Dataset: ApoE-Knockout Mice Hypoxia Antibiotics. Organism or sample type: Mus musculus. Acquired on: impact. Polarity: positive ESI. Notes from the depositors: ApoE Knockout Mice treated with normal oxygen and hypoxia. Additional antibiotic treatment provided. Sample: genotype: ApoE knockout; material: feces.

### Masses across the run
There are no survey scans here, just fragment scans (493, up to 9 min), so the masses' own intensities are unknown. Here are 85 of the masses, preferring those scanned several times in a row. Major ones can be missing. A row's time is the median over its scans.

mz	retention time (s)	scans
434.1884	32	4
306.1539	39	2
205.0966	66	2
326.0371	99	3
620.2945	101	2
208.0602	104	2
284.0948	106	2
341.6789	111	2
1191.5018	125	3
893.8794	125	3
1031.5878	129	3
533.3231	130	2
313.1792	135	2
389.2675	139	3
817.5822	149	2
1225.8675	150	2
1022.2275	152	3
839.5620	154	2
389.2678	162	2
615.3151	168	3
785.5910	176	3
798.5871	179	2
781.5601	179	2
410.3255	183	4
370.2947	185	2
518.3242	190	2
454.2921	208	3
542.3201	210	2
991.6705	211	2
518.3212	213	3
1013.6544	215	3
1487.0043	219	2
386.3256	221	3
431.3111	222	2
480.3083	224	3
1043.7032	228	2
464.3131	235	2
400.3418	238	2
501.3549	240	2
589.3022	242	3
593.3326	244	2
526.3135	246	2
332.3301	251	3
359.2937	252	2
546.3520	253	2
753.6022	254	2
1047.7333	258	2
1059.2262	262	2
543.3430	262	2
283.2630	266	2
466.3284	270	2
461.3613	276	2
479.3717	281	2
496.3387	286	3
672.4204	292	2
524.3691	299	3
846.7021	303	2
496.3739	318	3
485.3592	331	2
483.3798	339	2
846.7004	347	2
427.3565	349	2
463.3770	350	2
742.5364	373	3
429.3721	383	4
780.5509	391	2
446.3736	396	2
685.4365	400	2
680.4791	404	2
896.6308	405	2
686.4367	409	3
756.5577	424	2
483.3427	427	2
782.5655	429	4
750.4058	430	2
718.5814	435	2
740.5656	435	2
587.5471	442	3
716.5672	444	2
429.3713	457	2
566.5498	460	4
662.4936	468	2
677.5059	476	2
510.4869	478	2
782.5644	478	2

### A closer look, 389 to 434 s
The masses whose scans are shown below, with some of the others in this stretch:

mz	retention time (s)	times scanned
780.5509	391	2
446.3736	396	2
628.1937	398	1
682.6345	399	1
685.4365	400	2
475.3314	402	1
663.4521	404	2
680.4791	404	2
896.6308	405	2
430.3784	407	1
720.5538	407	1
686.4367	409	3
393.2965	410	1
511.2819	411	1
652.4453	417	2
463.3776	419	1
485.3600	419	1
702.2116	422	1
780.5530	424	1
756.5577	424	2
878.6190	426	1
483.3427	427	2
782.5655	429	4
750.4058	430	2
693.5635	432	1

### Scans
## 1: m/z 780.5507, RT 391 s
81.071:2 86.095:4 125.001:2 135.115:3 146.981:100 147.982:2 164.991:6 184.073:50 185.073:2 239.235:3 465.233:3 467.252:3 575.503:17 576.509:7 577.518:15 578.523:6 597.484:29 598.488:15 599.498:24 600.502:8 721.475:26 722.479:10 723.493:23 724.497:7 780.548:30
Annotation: Tentatively the lipid PC 34:2 (C42H80NO8P, [M+Na]+).
Peak assignments: 146.981 C2H5NaO4P+ | 164.991 C2H7NaO5P+ | 577.518 C37H69O4+ | 598.488 C33H70NNaO4P+ | 721.475 C39H71NaO8P+ | 780.548 C42H80NNaO8P+ (precursor)

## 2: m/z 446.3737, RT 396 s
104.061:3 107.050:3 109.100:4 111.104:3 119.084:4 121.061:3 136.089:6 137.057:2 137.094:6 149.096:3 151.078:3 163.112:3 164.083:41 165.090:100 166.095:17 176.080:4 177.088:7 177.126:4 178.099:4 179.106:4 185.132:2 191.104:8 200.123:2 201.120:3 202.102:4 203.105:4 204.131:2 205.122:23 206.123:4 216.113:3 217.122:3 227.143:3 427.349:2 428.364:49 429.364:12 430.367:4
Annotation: Tentative formulas, best first: C25H53NO3P+ 0.16. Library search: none.

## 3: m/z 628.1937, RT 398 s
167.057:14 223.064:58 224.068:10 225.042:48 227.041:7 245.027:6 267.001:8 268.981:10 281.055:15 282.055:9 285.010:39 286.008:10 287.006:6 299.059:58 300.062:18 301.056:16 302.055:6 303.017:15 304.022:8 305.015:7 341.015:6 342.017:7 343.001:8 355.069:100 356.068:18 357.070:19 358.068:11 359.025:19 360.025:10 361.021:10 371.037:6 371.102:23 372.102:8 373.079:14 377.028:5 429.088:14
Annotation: Reads as siloxane background ion.

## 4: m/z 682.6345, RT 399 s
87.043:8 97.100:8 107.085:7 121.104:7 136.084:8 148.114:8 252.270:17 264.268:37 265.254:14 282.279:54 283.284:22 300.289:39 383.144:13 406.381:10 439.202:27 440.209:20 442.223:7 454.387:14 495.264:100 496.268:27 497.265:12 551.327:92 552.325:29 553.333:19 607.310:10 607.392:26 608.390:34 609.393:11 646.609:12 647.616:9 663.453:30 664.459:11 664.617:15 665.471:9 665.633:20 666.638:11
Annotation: Ion formula probably C42H84NO5+. Much of the strong signal is not assigned to this ion.

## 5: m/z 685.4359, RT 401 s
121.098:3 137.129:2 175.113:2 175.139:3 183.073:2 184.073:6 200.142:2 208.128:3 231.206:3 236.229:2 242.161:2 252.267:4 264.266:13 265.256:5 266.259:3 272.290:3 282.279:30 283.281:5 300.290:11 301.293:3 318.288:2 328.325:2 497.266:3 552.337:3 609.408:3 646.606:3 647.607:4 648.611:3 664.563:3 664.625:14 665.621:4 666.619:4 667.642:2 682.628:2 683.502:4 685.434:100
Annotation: Ion formula probably C42H63NaO4P+. This ion alone may not settle the call.

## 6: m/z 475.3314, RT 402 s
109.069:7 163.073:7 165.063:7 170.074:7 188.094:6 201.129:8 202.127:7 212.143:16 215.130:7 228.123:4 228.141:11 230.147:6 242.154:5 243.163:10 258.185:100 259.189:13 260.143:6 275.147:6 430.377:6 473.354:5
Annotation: Ion formula probably C31H43N2O2+. A better scan would help confirm this.
Peak assignments: 212.143 C15H18N+ | 242.154 C16H20NO+ | 258.185 C17H24NO+ | 260.143 C19H18N+

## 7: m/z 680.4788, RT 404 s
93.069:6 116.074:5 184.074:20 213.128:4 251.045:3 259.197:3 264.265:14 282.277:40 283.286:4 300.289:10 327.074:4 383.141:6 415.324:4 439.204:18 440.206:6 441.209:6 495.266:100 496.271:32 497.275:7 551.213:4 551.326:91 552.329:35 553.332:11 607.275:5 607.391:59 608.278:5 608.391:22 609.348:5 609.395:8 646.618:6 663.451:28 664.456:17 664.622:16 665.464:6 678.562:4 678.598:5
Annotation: Ion formula probably C42H67NO4P+.
Peak assignments: 93.069 C7H9+ | 282.277 C18H36NO+ | 383.141 C22H24O4P+ | 495.266 C30H40O4P+ | 551.326 C34H48O4P+ | 607.391 C38H56O4P+ | 663.451 C42H64O4P+ | 664.456 C42H65O4P+•

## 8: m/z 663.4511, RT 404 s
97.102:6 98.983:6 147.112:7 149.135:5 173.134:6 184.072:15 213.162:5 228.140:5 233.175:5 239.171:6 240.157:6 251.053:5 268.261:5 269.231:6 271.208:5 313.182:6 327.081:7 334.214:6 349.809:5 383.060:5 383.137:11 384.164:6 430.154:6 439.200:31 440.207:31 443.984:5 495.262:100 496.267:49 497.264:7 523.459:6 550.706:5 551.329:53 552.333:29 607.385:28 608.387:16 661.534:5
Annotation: Likely Tris(2,4-di-tert-butylphenyl)phosphate, CC(C)(C)c1ccc(OP(=O)(Oc2ccc(C(C)(C)C)cc2C(C)(C)C)Oc2ccc(C(C)(C)C)cc2C(C)(C)C)c(C(C)(C)C)c1 or a close isomer (C42H63O4P, [M+H]+).
Chance of each structure for C42H63O4P [M+H]+: Tris(2,4-di-tert-butylphenyl)phosphate, CC(C)(C)c1ccc(OP(=O)(Oc2ccc(C(C)(C)C)cc2C(C)(C)C)Oc2ccc(C(C)(C)C)cc2C(C)(C)C)c(C(C)(C)C)c1, p=40% | something else, p=60%
Peak assignments: 98.983 H4O4P+ | 213.162 C16H21+ | 383.137 C22H24O4P+ | 439.200 C26H32O4P+ | 440.207 C26H33O4P+• | 495.262 C30H40O4P+ | 552.333 C34H49O4P+• | 607.385 C38H56O4P+

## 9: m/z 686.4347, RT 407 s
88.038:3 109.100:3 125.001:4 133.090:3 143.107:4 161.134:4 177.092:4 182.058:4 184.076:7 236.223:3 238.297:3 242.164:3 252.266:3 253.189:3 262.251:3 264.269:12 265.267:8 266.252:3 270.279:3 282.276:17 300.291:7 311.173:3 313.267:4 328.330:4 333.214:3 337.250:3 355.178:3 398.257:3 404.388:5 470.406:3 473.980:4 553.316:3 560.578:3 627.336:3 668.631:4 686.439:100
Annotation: Ion formula probably C36H65NO9P+. A better scan would help confirm this.
Peak assignments: 88.038 C3H6NO2+ | 109.100 C8H13+ | 143.107 C8H15O2+ | 182.058 C12H8NO+ | 184.076 C12H10NO+ | 252.266 C17H34N+ | 262.251 C18H32N+ | 264.269 C18H34N+ | 270.279 C17H36NO+ | 282.276 C18H36NO+ | 311.173 C17H28O3P+ | 398.257 C22H39O4P+• | 404.388 C27H50NO+ | 553.316 C29H48NO7P+• | 686.439 C36H65NO9P+ (precursor)

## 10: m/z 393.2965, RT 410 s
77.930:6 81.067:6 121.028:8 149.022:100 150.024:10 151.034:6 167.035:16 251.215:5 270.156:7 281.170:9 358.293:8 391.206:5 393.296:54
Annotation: The ion is C22H42NaO4+. A better scan would help confirm this.

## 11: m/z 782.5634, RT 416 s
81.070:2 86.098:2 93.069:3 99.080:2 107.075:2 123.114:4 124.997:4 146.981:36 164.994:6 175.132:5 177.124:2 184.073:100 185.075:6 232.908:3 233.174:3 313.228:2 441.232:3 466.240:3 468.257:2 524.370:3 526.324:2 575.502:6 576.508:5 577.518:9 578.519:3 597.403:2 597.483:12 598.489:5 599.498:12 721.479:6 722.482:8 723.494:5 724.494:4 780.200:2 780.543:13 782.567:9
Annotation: Ion formula probably C44H81NO8P+. Likely class: Glycerophospholipids.
Peak assignments: 164.994 C4H6O5P+ | 175.132 C9H19O3+ | 184.073 C5H15NO4P+ | 575.502 C37H67O4+ | 576.508 C33H71NO4P+ | 599.498 C39H67O4+ | 723.494 C41H72O8P+ | 782.567 C44H81NO8P+ (precursor)

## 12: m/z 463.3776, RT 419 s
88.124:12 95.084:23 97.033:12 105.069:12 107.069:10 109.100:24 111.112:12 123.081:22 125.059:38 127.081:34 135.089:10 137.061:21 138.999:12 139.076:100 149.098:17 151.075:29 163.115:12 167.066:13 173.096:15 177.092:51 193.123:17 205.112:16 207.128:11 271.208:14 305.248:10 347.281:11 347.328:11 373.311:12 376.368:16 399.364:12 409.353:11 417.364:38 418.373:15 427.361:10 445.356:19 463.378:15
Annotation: Ion formula probably C29H51O4+.

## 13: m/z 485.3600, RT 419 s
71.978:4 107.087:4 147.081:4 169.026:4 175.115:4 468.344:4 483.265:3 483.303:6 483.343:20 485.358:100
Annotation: Ion formula probably C29H50NaO4+. This ion alone may not settle the call.

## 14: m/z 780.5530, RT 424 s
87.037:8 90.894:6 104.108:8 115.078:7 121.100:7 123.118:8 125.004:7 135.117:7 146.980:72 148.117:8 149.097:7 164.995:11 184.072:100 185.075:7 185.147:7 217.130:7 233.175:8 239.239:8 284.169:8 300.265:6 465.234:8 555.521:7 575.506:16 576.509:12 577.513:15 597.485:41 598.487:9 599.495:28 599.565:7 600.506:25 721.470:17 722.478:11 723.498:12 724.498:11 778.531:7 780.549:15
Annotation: Probably PC 36:5, C44H78NO8P, as [M+H]+.
Peak assignments: 121.100 C9H13+ | 135.117 C10H15+ | 184.072 C5H15NO4P+ | 300.265 C21H34N+ | 577.513 C37H69O4+ | 600.506 C35H71NO4P+ | 724.498 C41H73O8P+• | 780.549 C44H79NO8P+ (precursor)

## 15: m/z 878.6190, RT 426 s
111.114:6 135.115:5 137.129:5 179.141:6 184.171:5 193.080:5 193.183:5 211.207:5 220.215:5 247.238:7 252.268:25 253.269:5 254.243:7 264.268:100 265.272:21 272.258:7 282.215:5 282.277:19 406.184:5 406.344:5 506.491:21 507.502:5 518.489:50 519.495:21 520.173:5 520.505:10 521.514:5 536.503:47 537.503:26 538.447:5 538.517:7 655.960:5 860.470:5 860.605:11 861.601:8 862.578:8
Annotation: Tentatively the lipid Hex2Cer 34:1;O3 (C46H87NO14, [M+H]+).
Peak assignments: 252.268 C17H34N+ | 264.268 C18H34N+ | 272.258 C16H34NO2+ | 282.277 C18H36NO+ | 406.184 C21H28NO7+ | 406.344 C29H44N+ | 506.491 C33H64NO2+ | 518.489 C34H64NO2+ | 520.505 C34H66NO2+ | 536.503 C34H66NO3+ | 538.517 C34H68NO3+ | 860.605 C46H86NO13+

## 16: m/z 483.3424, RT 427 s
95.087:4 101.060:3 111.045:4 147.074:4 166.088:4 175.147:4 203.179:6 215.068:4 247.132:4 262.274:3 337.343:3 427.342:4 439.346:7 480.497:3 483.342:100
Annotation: Ion formula probably C29H48NaO4+. This ion alone may not settle the call.

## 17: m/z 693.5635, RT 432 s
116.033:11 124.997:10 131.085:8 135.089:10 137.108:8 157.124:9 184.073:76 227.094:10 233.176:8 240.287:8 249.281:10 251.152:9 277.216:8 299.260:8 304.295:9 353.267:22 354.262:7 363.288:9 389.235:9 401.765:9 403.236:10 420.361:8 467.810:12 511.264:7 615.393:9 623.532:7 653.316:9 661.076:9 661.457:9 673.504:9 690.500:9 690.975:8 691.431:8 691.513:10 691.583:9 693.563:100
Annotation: By mass alone: 131.085 C10H11+, 116.033 C4H6NO3+. Formula: undetermined. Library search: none.

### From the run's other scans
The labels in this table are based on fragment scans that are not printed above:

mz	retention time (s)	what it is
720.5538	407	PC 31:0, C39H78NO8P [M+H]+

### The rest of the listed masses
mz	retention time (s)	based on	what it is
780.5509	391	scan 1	tentatively PC 34:2, C42H80NO8P [M+Na]+
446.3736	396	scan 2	not assigned
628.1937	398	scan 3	probably a siloxane background ion
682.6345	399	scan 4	tentatively C42H84NO5+ (the spectrum may be mixed)
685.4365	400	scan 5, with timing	probably [M+Na]+ of the molecule that gives 663.4521 (likely Tris(2,4-di-tert-butylphenyl)phosphate or an isomer), usually a lab contaminant
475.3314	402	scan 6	tentatively C31H43N2O2+
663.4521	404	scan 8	likely Tris(2,4-di-tert-butylphenyl)phosphate or an isomer, C42H63O4P [M+H]+, usually a lab contaminant
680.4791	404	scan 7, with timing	probably [M+NH4]+ of the molecule that gives 663.4521 (likely Tris(2,4-di-tert-butylphenyl)phosphate or an isomer), usually a lab contaminant
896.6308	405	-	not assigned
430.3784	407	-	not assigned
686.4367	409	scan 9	tentatively C36H65NO9P+
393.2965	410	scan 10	probably C22H42NaO4+
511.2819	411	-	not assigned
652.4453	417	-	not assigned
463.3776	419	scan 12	tentatively C29H51O4+
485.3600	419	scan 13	tentatively C29H50NaO4+
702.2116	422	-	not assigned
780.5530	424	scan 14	likely PC 36:5, C44H78NO8P [M+H]+
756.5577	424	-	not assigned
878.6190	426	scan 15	tentatively Hex2Cer 34:1;O3, C46H87NO14 [M+H]+
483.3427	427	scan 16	tentatively C29H48NaO4+
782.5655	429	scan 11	tentatively C44H81NO8P+
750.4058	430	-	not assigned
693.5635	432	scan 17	not assigned

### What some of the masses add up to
- At 404 s, 3 masses probably come from one molecule, likely Tris(2,4-di-tert-butylphenyl)phosphate or an isomer (C42H63O4P), usually a lab contaminant: 663.4521 [M+H]+, 685.4365 [M+Na]+ and 680.4791 [M+NH4]+.